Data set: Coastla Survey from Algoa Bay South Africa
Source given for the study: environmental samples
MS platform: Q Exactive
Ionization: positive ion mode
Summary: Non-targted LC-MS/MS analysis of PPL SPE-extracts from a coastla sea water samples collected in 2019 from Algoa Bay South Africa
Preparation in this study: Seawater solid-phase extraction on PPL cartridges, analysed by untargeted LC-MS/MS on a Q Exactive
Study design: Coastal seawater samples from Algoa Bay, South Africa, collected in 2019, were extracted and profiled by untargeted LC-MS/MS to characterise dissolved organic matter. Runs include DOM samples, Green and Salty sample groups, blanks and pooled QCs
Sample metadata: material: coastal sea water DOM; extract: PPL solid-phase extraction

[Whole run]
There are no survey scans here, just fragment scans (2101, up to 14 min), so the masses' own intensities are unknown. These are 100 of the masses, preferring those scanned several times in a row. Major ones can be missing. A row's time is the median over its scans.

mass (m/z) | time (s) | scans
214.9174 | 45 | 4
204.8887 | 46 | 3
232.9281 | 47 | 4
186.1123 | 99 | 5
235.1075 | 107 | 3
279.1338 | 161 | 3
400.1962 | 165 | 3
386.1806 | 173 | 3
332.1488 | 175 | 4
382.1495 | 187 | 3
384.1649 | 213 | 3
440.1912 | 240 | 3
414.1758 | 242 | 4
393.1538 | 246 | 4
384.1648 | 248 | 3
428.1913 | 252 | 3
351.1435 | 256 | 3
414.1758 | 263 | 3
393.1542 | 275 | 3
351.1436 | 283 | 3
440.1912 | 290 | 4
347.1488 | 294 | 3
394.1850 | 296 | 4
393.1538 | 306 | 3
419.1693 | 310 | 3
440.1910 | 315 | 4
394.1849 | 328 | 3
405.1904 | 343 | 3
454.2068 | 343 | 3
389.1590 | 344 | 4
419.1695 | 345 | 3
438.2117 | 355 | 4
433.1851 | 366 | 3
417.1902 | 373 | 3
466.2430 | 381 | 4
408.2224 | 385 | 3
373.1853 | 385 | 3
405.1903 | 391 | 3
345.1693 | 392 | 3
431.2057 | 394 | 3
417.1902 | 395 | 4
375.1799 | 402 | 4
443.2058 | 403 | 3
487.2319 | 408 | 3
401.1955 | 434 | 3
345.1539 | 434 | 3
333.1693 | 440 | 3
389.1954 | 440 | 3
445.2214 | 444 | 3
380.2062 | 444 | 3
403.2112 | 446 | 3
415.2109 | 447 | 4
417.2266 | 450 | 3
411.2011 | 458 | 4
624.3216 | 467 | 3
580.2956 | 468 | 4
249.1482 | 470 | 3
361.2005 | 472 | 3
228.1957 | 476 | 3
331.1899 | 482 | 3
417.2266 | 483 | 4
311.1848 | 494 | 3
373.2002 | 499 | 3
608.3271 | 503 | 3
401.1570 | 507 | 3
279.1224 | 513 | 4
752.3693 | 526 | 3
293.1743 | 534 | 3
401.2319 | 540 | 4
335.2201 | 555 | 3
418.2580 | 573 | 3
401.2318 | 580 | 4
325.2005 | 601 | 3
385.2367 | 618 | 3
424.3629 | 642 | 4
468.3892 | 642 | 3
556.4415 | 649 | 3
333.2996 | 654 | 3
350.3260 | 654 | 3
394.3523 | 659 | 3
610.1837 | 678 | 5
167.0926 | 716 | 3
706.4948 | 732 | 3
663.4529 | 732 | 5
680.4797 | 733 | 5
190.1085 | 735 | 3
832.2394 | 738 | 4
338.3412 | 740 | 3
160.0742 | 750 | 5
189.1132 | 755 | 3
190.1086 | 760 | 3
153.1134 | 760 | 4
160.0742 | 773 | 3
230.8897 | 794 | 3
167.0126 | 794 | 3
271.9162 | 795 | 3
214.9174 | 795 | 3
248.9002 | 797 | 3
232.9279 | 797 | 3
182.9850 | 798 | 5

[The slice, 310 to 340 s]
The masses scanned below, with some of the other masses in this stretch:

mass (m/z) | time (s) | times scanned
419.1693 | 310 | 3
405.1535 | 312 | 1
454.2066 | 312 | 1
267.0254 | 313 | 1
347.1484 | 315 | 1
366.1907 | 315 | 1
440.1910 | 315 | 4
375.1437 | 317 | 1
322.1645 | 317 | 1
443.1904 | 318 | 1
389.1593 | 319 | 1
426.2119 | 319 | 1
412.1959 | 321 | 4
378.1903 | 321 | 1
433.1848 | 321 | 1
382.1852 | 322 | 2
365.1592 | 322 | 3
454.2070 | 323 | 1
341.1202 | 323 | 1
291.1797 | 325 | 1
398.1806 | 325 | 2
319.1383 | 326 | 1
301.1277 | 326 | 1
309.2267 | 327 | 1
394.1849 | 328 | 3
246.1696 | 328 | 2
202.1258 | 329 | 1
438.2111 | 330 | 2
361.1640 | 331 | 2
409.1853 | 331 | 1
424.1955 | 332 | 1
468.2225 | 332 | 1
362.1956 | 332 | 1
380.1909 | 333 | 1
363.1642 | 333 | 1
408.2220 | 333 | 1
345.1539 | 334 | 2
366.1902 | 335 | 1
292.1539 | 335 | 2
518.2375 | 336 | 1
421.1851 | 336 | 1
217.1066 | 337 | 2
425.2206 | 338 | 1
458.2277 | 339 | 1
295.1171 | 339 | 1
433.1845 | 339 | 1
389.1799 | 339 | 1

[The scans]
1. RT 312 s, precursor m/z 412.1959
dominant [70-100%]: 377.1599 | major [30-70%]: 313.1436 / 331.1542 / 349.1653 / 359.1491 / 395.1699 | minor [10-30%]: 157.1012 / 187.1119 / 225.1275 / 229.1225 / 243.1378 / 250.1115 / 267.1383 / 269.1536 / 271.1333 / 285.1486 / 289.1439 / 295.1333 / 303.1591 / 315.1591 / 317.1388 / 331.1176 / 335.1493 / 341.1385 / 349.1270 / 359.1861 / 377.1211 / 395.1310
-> C20H30NO8+; most likely C20H26O8 as [M+NH4]+. No structure assigned.
Peaks: 395.1699 = C20H27O8+ (loss of NH3); 377.1599 = C20H25O7+ (loss of H2O + NH3); 359.1491 = C20H23O6+ (loss of 2 H2O + NH3); 349.1653 = C19H25O6+ (loss of CH5NO2); 341.1385 = C20H21O5+; 335.1493 = C18H23O6+ (loss of C2H7NO2); 331.1542 = C19H23O5+; 331.1176 = C18H19O6+; 317.1388 = C18H21O5+; 315.1591 = C19H23O4+; 313.1436 = C19H21O4+; 303.1591 = C18H23O4+; 295.1333 = C19H19O3+; 289.1439 = C17H21O4+; 285.1486 = C18H21O3+; 271.1333 = C17H19O3+; 269.1536 = C18H21O2+; 267.1383 = C18H19O2+; 243.1378 = C16H19O2+; 229.1225 = C15H17O2+; 225.1275 = C16H17O+; 187.1119 = C13H15O+; 157.1012 = C12H13+

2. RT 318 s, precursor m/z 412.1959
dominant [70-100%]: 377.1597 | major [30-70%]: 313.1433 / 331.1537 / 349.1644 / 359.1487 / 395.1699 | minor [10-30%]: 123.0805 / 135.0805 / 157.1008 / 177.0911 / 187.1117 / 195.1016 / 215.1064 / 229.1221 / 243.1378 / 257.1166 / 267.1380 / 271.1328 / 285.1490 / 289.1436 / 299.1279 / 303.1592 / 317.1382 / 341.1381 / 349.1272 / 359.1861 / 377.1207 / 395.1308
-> C20H30NO8+; most likely C20H26O8 as [M+NH4]+. No structure assigned.
Peaks: 395.1699 = C20H27O8+ (loss of NH3); 377.1597 = C20H25O7+ (loss of H2O + NH3); 359.1487 = C20H23O6+ (loss of 2 H2O + NH3); 349.1644 = C19H25O6+ (loss of CH5NO2); 341.1381 = C20H21O5+; 331.1537 = C19H23O5+; 317.1382 = C18H21O5+; 313.1433 = C19H21O4+; 303.1592 = C18H23O4+; 299.1279 = C18H19O4+; 289.1436 = C17H21O4+; 285.1490 = C18H21O3+; 271.1328 = C17H19O3+; 267.1380 = C18H19O2+; 243.1378 = C16H19O2+; 229.1221 = C15H17O2+; 215.1064 = C14H15O2+; 195.1016 = C11H15O3+; 187.1117 = C13H15O+; 177.0911 = C11H13O2+; 157.1008 = C12H13+; 135.0805 = C9H11O+; 123.0805 = C8H11O+

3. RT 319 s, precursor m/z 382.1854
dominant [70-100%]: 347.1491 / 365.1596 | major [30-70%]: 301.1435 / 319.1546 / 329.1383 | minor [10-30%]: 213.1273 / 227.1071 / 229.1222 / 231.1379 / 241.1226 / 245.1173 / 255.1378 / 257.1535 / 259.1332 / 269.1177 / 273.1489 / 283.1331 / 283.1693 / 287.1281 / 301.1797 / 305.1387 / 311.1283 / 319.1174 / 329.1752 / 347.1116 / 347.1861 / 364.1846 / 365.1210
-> C19H28NO7+; most likely C19H24O7 as [M+NH4]+. No structure assigned.
Peaks: 365.1596 = C19H25O7+ (loss of NH3); 347.1491 = C19H23O6+ (loss of H2O + NH3); 329.1383 = C19H21O5+ (loss of 2 H2O + NH3); 319.1546 = C18H23O5+ (loss of CH5NO2); 319.1174 = C17H19O6+; 311.1283 = C19H19O4+; 305.1387 = C17H21O5+ (loss of C2H7NO2); 301.1435 = C18H21O4+; 287.1281 = C17H19O4+; 283.1331 = C18H19O3+; 273.1489 = C17H21O3+; 269.1177 = C17H17O3+; 259.1332 = C16H19O3+; 257.1535 = C17H21O2+; 255.1378 = C17H19O2+; 245.1173 = C15H17O3+; 241.1226 = C16H17O2+; 231.1379 = C15H19O2+; 229.1222 = C15H17O2+; 213.1273 = C15H17O+

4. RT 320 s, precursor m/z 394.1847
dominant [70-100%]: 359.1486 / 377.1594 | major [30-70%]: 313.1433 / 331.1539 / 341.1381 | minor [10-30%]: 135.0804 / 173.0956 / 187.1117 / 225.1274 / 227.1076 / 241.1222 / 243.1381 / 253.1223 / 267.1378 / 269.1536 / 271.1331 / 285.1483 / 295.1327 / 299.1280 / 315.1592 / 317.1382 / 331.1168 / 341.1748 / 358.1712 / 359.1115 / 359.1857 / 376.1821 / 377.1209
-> Losses from the precursor: NH3 to 377.1594, H2O + NH3 to 359.1486. By mass alone: 135.0804 C9H11O+. Tentative formulas, best first: C20H28NO7+ 0.46.

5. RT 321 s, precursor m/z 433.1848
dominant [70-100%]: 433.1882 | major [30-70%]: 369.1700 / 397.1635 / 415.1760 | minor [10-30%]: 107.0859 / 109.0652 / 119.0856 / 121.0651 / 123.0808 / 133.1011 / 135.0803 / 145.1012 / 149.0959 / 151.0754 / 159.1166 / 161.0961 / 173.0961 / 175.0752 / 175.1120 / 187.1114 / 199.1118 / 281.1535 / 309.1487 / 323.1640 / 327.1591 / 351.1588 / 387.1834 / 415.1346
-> C23H29O8+; most likely C23H28O8 as [M+H]+. No structure assigned.
Peaks: 433.1882 = C23H29O8+ (precursor); 415.1760 = C23H27O7+ (loss of H2O); 369.1700 = C22H25O5+ (loss of CH2O2 + H2O); 351.1588 = C22H23O4+; 327.1591 = C20H23O4+; 323.1640 = C21H23O3+; 309.1487 = C20H21O3+; 281.1535 = C19H21O2+; 199.1118 = C14H15O+; 187.1114 = C13H15O+; 175.1120 = C12H15O+; 175.0752 = C11H11O2+; 173.0961 = C12H13O+; 161.0961 = C11H13O+; 159.1166 = C12H15+; 151.0754 = C9H11O2+; 149.0959 = C10H13O+; 145.1012 = C11H13+; 135.0803 = C9H11O+; 133.1011 = C10H13+; 123.0808 = C8H11O+; 121.0651 = C8H9O+; 119.0856 = C9H11+; 109.0652 = C7H9O+; 107.0859 = C8H11+

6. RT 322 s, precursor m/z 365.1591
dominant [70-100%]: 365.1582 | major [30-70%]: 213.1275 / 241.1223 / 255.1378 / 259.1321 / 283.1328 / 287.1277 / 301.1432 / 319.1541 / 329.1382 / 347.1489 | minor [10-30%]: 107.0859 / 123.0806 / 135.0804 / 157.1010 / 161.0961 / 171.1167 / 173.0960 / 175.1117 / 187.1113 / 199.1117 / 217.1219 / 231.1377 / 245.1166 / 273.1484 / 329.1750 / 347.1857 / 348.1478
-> Composition C19H25O7+; not identified further.
Peaks: 365.1582 = C19H25O7+ (precursor); 347.1489 = C19H23O6+ (loss of H2O); 329.1382 = C19H21O5+ (loss of 2 H2O); 319.1541 = C18H23O5+ (loss of CH2O2); 301.1432 = C18H21O4+ (loss of CH2O2 + H2O); 287.1277 = C17H19O4+ (loss of C2H6O3); 283.1328 = C18H19O3+; 273.1484 = C17H21O3+ (loss of C2H4O4); 255.1378 = C17H19O2+; 241.1223 = C16H17O2+; 231.1377 = C15H19O2+; 217.1219 = C14H17O2+; 213.1275 = C15H17O+; 199.1117 = C14H15O+; 187.1113 = C13H15O+; 175.1117 = C12H15O+; 173.0960 = C12H13O+; 171.1167 = C13H15+; 161.0961 = C11H13O+; 157.1010 = C12H13+; 135.0804 = C9H11O+; 123.0806 = C8H11O+; 107.0859 = C8H11+

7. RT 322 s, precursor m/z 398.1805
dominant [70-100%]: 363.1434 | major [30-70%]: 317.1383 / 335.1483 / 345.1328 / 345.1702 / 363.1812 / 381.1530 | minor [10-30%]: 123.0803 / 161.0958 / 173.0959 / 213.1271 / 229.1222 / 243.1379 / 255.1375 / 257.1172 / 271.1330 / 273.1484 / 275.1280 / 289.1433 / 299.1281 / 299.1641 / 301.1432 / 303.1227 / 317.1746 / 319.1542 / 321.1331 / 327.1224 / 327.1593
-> C19H28NO8+; most likely C19H24O8 as [M+NH4]+. No structure assigned.
Peaks: 363.1434 = C19H23O7+ (loss of H2O + NH3); 345.1328 = C19H21O6+ (loss of 2 H2O + NH3); 327.1224 = C19H19O5+; 321.1331 = C17H21O6+ (loss of C2H7NO2); 319.1542 = C18H23O5+ (loss of CH5NO3); 317.1383 = C18H21O5+; 303.1227 = C17H19O5+; 301.1432 = C18H21O4+; 299.1281 = C18H19O4+; 289.1433 = C17H21O4+; 275.1280 = C16H19O4+; 273.1484 = C17H21O3+; 271.1330 = C17H19O3+; 257.1172 = C16H17O3+; 255.1375 = C17H19O2+; 243.1379 = C16H19O2+; 229.1222 = C15H17O2+; 213.1271 = C15H17O+; 173.0959 = C12H13O+; 161.0958 = C11H13O+; 123.0803 = C8H11O+

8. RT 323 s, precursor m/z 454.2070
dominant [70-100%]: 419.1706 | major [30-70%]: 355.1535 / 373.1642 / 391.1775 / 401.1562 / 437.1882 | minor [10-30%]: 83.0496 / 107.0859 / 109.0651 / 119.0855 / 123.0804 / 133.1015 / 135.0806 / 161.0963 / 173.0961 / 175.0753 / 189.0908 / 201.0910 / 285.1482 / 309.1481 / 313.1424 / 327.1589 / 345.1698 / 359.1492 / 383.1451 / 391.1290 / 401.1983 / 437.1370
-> C22H32NO9+; most likely C22H28O9 as [M+NH4]+. No structure assigned.
Peaks: 419.1706 = C22H27O8+ (loss of H2O + NH3); 373.1642 = C21H25O6+; 359.1492 = C20H23O6+; 345.1698 = C20H25O5+; 327.1589 = C20H23O4+; 309.1481 = C20H21O3+; 285.1482 = C18H21O3+; 201.0910 = C13H13O2+; 189.0908 = C12H13O2+; 175.0753 = C11H11O2+; 173.0961 = C12H13O+; 161.0963 = C11H13O+; 135.0806 = C9H11O+; 133.1015 = C10H13+; 123.0804 = C8H11O+; 119.0855 = C9H11+; 109.0651 = C7H9O+; 107.0859 = C8H11+; 83.0496 = C5H7O+

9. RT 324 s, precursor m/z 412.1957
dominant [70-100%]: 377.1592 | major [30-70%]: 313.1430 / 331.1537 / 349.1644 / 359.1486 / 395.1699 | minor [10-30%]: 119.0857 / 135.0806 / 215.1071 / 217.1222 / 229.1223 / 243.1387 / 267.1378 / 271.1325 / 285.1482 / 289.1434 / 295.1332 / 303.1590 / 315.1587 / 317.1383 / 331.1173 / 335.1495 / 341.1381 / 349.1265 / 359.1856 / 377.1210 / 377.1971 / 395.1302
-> C20H30NO8+; most likely C20H26O8 as [M+NH4]+. No structure assigned.
Peaks: 395.1699 = C20H27O8+ (loss of NH3); 377.1592 = C20H25O7+ (loss of H2O + NH3); 359.1486 = C20H23O6+ (loss of 2 H2O + NH3); 349.1644 = C19H25O6+ (loss of CH5NO2); 341.1381 = C20H21O5+; 335.1495 = C18H23O6+ (loss of C2H7NO2); 331.1537 = C19H23O5+; 331.1173 = C18H19O6+; 317.1383 = C18H21O5+; 315.1587 = C19H23O4+; 313.1430 = C19H21O4+; 303.1590 = C18H23O4+; 295.1332 = C19H19O3+; 289.1434 = C17H21O4+; 285.1482 = C18H21O3+; 271.1325 = C17H19O3+; 267.1378 = C18H19O2+; 243.1387 = C16H19O2+; 229.1223 = C15H17O2+; 217.1222 = C14H17O2+; 215.1071 = C14H15O2+; 135.0806 = C9H11O+; 119.0857 = C9H11+

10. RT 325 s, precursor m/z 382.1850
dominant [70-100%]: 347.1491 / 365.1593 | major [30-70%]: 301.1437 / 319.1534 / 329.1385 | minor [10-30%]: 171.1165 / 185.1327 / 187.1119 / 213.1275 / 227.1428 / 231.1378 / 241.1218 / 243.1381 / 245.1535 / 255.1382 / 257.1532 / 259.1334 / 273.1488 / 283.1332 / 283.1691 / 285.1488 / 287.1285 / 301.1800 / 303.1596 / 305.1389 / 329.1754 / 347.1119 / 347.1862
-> C19H28NO7+; most likely C19H24O7 as [M+NH4]+. No structure assigned.
Peaks: 365.1593 = C19H25O7+ (loss of NH3); 347.1491 = C19H23O6+ (loss of H2O + NH3); 329.1385 = C19H21O5+ (loss of 2 H2O + NH3); 305.1389 = C17H21O5+ (loss of C2H7NO2); 303.1596 = C18H23O4+ (loss of CH5NO3); 301.1437 = C18H21O4+; 287.1285 = C17H19O4+; 285.1488 = C18H21O3+; 283.1332 = C18H19O3+; 273.1488 = C17H21O3+; 259.1334 = C16H19O3+; 257.1532 = C17H21O2+; 255.1382 = C17H19O2+; 245.1535 = C16H21O2+; 243.1381 = C16H19O2+; 241.1218 = C16H17O2+; 231.1378 = C15H19O2+; 227.1428 = C16H19O+; 213.1275 = C15H17O+; 187.1119 = C13H15O+; 185.1327 = C14H17+; 171.1165 = C13H15+

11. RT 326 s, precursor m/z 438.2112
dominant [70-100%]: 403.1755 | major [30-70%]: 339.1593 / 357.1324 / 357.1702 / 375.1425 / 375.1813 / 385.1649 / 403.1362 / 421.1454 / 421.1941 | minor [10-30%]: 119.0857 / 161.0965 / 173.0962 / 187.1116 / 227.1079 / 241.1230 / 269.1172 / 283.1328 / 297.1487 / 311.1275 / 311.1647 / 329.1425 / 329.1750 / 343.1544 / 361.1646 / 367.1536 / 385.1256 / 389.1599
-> C22H32NO8+; most likely C22H28O8 as [M+NH4]+. No structure assigned.
Peaks: 403.1755 = C22H27O7+ (loss of H2O + NH3); 389.1599 = C21H25O7+; 385.1649 = C22H25O6+ (loss of 2 H2O + NH3); 375.1813 = C21H27O6+ (loss of CH5NO2); 367.1536 = C22H23O5+; 361.1646 = C20H25O6+ (loss of C2H7NO2); 357.1702 = C21H25O5+; 343.1544 = C20H23O5+; 339.1593 = C21H23O4+; 329.1750 = C20H25O4+; 311.1647 = C20H23O3+; 311.1275 = C19H19O4+; 297.1487 = C19H21O3+; 241.1230 = C16H17O2+; 227.1079 = C15H15O2+; 187.1116 = C13H15O+; 173.0962 = C12H13O+; 161.0965 = C11H13O+; 119.0857 = C9H11+

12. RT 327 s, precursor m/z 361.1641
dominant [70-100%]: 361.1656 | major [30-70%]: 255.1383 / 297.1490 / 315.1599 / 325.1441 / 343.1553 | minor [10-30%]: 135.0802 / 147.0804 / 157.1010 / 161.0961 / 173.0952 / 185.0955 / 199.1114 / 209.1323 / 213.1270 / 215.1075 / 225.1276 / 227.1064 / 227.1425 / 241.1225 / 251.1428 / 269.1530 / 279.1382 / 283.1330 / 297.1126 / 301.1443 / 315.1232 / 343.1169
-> Composition C20H25O6+; not identified further.
Peaks: 361.1656 = C20H25O6+ (precursor); 343.1553 = C20H23O5+ (loss of H2O); 325.1441 = C20H21O4+ (loss of 2 H2O); 315.1599 = C19H23O4+ (loss of CH2O2); 315.1232 = C18H19O5+ (loss of C2H6O); 301.1443 = C18H21O4+ (loss of C2H4O2); 297.1490 = C19H21O3+ (loss of CH2O2 + H2O); 297.1126 = C18H17O4+; 283.1330 = C18H19O3+ (loss of C2H6O3); 279.1382 = C19H19O2+; 255.1383 = C17H19O2+; 251.1428 = C18H19O+; 241.1225 = C16H17O2+; 227.1425 = C16H19O+; 227.1064 = C15H15O2+; 225.1276 = C16H17O+; 215.1075 = C14H15O2+; 213.1270 = C15H17O+; 209.1323 = C16H17+; 199.1114 = C14H15O+; 185.0955 = C13H13O+; 161.0961 = C11H13O+; 157.1010 = C12H13+; 147.0804 = C10H11O+; 135.0802 = C9H11O+

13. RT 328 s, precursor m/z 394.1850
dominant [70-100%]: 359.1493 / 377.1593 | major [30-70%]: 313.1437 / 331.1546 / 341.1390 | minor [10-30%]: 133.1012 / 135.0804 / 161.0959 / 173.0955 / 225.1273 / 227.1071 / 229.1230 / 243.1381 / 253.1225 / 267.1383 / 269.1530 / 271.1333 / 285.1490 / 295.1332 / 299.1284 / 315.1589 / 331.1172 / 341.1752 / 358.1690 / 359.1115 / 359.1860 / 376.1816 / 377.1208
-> C20H28NO7+; most likely C20H24O7 as [M+NH4]+. No structure assigned.
Peaks: 377.1593 = C20H25O7+ (loss of NH3); 359.1493 = C20H23O6+ (loss of H2O + NH3); 341.1390 = C20H21O5+ (loss of 2 H2O + NH3); 331.1546 = C19H23O5+ (loss of CH5NO2); 331.1172 = C18H19O6+; 315.1589 = C19H23O4+ (loss of CH5NO3); 313.1437 = C19H21O4+; 299.1284 = C18H19O4+; 295.1332 = C19H19O3+; 285.1490 = C18H21O3+; 271.1333 = C17H19O3+; 267.1383 = C18H19O2+; 253.1225 = C17H17O2+; 243.1381 = C16H19O2+; 229.1230 = C15H17O2+; 227.1071 = C15H15O2+; 225.1273 = C16H17O+; 173.0955 = C12H13O+; 161.0959 = C11H13O+; 135.0804 = C9H11O+; 133.1012 = C10H13+

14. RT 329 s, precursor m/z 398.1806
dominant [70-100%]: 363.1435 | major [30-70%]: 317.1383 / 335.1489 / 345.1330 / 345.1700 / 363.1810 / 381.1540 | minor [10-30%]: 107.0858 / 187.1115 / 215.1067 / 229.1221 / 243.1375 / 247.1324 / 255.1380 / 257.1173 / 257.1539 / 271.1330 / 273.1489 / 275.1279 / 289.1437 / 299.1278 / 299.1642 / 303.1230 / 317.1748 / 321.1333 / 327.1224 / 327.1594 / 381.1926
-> C19H28NO8+; most likely C19H24O8 as [M+NH4]+. No structure assigned.
Peaks: 381.1540 = C19H25O8+ (loss of NH3); 363.1435 = C19H23O7+ (loss of H2O + NH3); 345.1330 = C19H21O6+ (loss of 2 H2O + NH3); 335.1489 = C18H23O6+ (loss of CH5NO2); 327.1224 = C19H19O5+; 321.1333 = C17H21O6+ (loss of C2H7NO2); 317.1383 = C18H21O5+; 303.1230 = C17H19O5+; 299.1278 = C18H19O4+; 289.1437 = C17H21O4+; 275.1279 = C16H19O4+; 273.1489 = C17H21O3+; 271.1330 = C17H19O3+; 257.1539 = C17H21O2+; 257.1173 = C16H17O3+; 255.1380 = C17H19O2+; 247.1324 = C15H19O3+; 243.1375 = C16H19O2+; 229.1221 = C15H17O2+; 215.1067 = C14H15O2+; 187.1115 = C13H15O+; 107.0858 = C8H11+

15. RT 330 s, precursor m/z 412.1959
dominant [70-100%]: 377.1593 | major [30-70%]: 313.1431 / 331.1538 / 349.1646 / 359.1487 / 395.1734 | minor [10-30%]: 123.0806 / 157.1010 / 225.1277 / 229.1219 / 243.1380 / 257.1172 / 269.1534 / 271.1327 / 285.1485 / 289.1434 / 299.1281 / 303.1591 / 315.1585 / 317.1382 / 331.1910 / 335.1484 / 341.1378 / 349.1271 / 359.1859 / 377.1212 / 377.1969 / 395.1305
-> C20H30NO8+; most likely C20H26O8 as [M+NH4]+. No structure assigned.
Peaks: 377.1593 = C20H25O7+ (loss of H2O + NH3); 359.1487 = C20H23O6+ (loss of 2 H2O + NH3); 349.1646 = C19H25O6+ (loss of CH5NO2); 331.1538 = C19H23O5+; 317.1382 = C18H21O5+; 313.1431 = C19H21O4+; 303.1591 = C18H23O4+; 299.1281 = C18H19O4+; 289.1434 = C17H21O4+; 285.1485 = C18H21O3+; 271.1327 = C17H19O3+; 269.1534 = C18H21O2+; 243.1380 = C16H19O2+; 229.1219 = C15H17O2+; 225.1277 = C16H17O+; 157.1010 = C12H13+; 123.0806 = C8H11O+

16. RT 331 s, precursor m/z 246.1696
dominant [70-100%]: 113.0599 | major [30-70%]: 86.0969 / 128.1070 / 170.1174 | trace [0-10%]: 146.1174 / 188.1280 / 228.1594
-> Composition C12H24NO4+; not identified further. Likely class: Carboxylic acids and derivatives.
Peaks: 228.1594 = C12H22NO3+ (loss of H2O); 188.1280 = C9H18NO3+ (loss of C3H6O); 170.1174 = C9H16NO2+ (loss of C3H8O2); 146.1174 = C7H16NO2+; 128.1070 = C7H14NO+; 113.0599 = C6H9O2+; 86.0969 = C5H12N+

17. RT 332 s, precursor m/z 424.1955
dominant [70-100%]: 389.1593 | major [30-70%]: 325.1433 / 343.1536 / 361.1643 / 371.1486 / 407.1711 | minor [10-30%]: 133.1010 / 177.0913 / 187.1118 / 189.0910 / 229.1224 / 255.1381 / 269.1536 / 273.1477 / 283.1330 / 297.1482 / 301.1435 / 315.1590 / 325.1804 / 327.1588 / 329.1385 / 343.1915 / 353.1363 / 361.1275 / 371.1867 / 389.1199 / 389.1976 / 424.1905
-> C21H30NO8+; most likely C21H26O8 as [M+NH4]+. No structure assigned.
Peaks: 407.1711 = C21H27O8+ (loss of NH3); 389.1593 = C21H25O7+ (loss of H2O + NH3); 371.1486 = C21H23O6+ (loss of 2 H2O + NH3); 361.1643 = C20H25O6+ (loss of CH5NO2); 343.1536 = C20H23O5+; 329.1385 = C19H21O5+; 327.1588 = C20H23O4+; 325.1433 = C20H21O4+; 315.1590 = C19H23O4+; 301.1435 = C18H21O4+; 297.1482 = C19H21O3+; 283.1330 = C18H19O3+; 269.1536 = C18H21O2+; 255.1381 = C17H19O2+; 229.1224 = C15H17O2+; 189.0910 = C12H13O2+; 187.1118 = C13H15O+; 177.0913 = C11H13O2+; 133.1010 = C10H13+

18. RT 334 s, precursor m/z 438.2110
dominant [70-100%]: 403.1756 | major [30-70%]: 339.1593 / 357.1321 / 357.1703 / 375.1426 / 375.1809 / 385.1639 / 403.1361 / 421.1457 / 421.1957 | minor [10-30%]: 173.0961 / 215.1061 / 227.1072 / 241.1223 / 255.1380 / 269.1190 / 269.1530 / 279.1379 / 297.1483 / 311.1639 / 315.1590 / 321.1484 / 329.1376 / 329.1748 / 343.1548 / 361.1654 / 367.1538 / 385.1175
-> C22H32NO8+; most likely C22H28O8 as [M+NH4]+. No structure assigned.
Peaks: 403.1756 = C22H27O7+ (loss of H2O + NH3); 375.1809 = C21H27O6+ (loss of CH5NO2); 367.1538 = C22H23O5+; 361.1654 = C20H25O6+ (loss of C2H7NO2); 357.1703 = C21H25O5+; 343.1548 = C20H23O5+; 339.1593 = C21H23O4+; 329.1748 = C20H25O4+; 321.1484 = C21H21O3+; 315.1590 = C19H23O4+; 311.1639 = C20H23O3+; 297.1483 = C19H21O3+; 279.1379 = C19H19O2+; 255.1380 = C17H19O2+; 241.1223 = C16H17O2+; 227.1072 = C15H15O2+; 215.1061 = C14H15O2+; 173.0961 = C12H13O+

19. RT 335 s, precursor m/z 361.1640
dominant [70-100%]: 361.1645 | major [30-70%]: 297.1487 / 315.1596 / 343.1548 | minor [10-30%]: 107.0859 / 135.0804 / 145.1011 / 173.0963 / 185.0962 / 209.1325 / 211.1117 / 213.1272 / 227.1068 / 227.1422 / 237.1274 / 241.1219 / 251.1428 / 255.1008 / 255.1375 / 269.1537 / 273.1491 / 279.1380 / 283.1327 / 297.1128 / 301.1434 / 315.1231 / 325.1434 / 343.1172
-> Composition C20H25O6+; not identified further.
Peaks: 361.1645 = C20H25O6+ (precursor); 343.1548 = C20H23O5+ (loss of H2O); 325.1434 = C20H21O4+ (loss of 2 H2O); 315.1596 = C19H23O4+ (loss of CH2O2); 315.1231 = C18H19O5+ (loss of C2H6O); 301.1434 = C18H21O4+ (loss of C2H4O2); 297.1487 = C19H21O3+ (loss of CH2O2 + H2O); 297.1128 = C18H17O4+; 283.1327 = C18H19O3+ (loss of C2H6O3); 279.1380 = C19H19O2+; 273.1491 = C17H21O3+ (loss of C3H4O3); 269.1537 = C18H21O2+ (loss of C2H4O4); 255.1375 = C17H19O2+; 251.1428 = C18H19O+; 241.1219 = C16H17O2+; 237.1274 = C17H17O+; 227.1068 = C15H15O2+; 213.1272 = C15H17O+; 211.1117 = C15H15O+; 209.1325 = C16H17+; 185.0962 = C13H13O+; 173.0963 = C12H13O+; 145.1011 = C11H13+; 135.0804 = C9H11O+; 107.0859 = C8H11+

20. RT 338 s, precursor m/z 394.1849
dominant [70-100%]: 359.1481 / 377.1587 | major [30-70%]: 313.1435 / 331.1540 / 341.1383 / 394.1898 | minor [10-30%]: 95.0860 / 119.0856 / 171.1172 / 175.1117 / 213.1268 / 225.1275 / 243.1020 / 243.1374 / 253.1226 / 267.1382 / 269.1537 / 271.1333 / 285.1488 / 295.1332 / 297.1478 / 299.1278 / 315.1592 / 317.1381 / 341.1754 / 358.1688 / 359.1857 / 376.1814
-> C20H28NO7+; most likely C20H24O7 as [M+NH4]+. No structure assigned.
Peaks: 394.1898 = C20H28NO7+ (precursor); 341.1383 = C20H21O5+ (loss of 2 H2O + NH3); 331.1540 = C19H23O5+ (loss of CH5NO2); 317.1381 = C18H21O5+ (loss of C2H7NO2); 315.1592 = C19H23O4+ (loss of CH5NO3); 313.1435 = C19H21O4+; 299.1278 = C18H19O4+; 295.1332 = C19H19O3+; 285.1488 = C18H21O3+; 271.1333 = C17H19O3+; 269.1537 = C18H21O2+; 267.1382 = C18H19O2+; 253.1226 = C17H17O2+; 243.1374 = C16H19O2+; 243.1020 = C15H15O3+; 225.1275 = C16H17O+; 213.1268 = C15H17O+; 175.1117 = C12H15O+; 171.1172 = C13H15+; 119.0856 = C9H11+; 95.0860 = C7H11+

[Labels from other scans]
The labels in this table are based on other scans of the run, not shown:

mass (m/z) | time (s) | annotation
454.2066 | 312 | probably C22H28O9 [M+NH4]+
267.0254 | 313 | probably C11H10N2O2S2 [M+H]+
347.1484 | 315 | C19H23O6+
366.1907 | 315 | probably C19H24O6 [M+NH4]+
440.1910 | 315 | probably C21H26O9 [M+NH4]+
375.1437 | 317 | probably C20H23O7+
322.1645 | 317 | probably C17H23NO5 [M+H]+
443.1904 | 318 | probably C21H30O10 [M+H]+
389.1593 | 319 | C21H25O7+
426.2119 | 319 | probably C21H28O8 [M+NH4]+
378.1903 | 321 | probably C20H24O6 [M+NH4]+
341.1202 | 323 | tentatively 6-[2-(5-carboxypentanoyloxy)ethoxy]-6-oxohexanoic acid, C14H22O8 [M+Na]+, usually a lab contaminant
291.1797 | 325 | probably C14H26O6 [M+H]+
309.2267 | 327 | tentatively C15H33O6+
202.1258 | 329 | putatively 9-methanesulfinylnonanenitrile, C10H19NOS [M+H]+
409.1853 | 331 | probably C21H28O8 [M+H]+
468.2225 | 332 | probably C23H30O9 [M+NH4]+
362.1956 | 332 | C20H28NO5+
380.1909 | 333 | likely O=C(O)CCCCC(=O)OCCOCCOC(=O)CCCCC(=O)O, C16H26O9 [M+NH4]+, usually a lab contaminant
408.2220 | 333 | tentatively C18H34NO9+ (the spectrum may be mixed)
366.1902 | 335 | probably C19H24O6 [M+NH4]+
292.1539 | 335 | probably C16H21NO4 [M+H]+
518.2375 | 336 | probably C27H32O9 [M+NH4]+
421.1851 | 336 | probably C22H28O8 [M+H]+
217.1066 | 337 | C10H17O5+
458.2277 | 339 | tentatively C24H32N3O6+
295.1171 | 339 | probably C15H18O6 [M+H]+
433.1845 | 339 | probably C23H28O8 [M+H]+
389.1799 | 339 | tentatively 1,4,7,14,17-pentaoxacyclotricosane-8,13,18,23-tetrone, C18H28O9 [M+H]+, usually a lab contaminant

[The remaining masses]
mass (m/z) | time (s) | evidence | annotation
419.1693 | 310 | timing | probably [M+H-H2O]+ of the molecule that gives 454.2066 (C22H28O9)
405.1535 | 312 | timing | probably [M+H-H2O]+ of the molecule that gives 440.1910 (C21H26O9)
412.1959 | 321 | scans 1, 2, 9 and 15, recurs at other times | probably C20H26O8 [M+NH4]+ (perhaps background, or a peak's tail)
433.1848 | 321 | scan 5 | probably C23H28O8 [M+H]+
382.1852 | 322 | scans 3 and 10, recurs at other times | probably C19H24O7 [M+NH4]+ (perhaps background, or a peak's tail)
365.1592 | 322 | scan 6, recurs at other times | C19H25O7+ (perhaps background, or a peak's tail)
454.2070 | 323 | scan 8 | probably C22H28O9 [M+NH4]+
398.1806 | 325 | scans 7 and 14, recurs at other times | probably C19H24O8 [M+NH4]+ (perhaps background, or a peak's tail)
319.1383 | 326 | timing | probably [M+H]+ of the molecule that gives 341.1202 (C14H22O8), usually a lab contaminant
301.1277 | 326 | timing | probably [M+H-H2O]+ of the molecule that gives 341.1202 (C14H22O8), usually a lab contaminant
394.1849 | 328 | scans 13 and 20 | probably C20H24O7 [M+NH4]+
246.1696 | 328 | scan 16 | C12H24NO4+
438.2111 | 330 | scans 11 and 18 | probably C22H28O8 [M+NH4]+
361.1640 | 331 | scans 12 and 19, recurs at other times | C20H25O6+ (perhaps background, or a peak's tail)
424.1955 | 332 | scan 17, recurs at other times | probably C21H26O8 [M+NH4]+ (perhaps background, or a peak's tail)
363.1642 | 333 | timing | probably [M+H]+ of the molecule that gives 380.1909 (likely O=C(O)CCCCC(=O)OCCOCCOC(=O)CCCCC(=O)O), usually a lab contaminant
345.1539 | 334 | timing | probably [M+H-H2O]+ of the molecule that gives 380.1909 (likely O=C(O)CCCCC(=O)OCCOCCOC(=O)CCCCC(=O)O), usually a lab contaminant
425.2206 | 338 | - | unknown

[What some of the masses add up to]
- At 312 s, 2 masses probably come from one molecule, C22H28O9: 454.2066 [M+NH4]+ and 419.1693 [M+H-H2O]+.
- At 315 s, 2 masses probably come from one molecule, C21H26O9: 440.1910 [M+NH4]+ and 405.1535 [M+H-H2O]+.
- At 323 s, 3 masses probably come from one molecule, tentatively 6-[2-(5-carboxypentanoyloxy)ethoxy]-6-oxohexanoic acid (C14H22O8), usually a lab contaminant: 341.1202 [M+Na]+, 319.1383 [M+H]+ and 301.1277 [M+H-H2O]+.
- At 333 s, 3 masses probably come from one molecule, likely O=C(O)CCCCC(=O)OCCOCCOC(=O)CCCCC(=O)O (C16H26O9), usually a lab contaminant: 380.1909 [M+NH4]+, 363.1642 [M+H]+ and 345.1539 [M+H-H2O]+.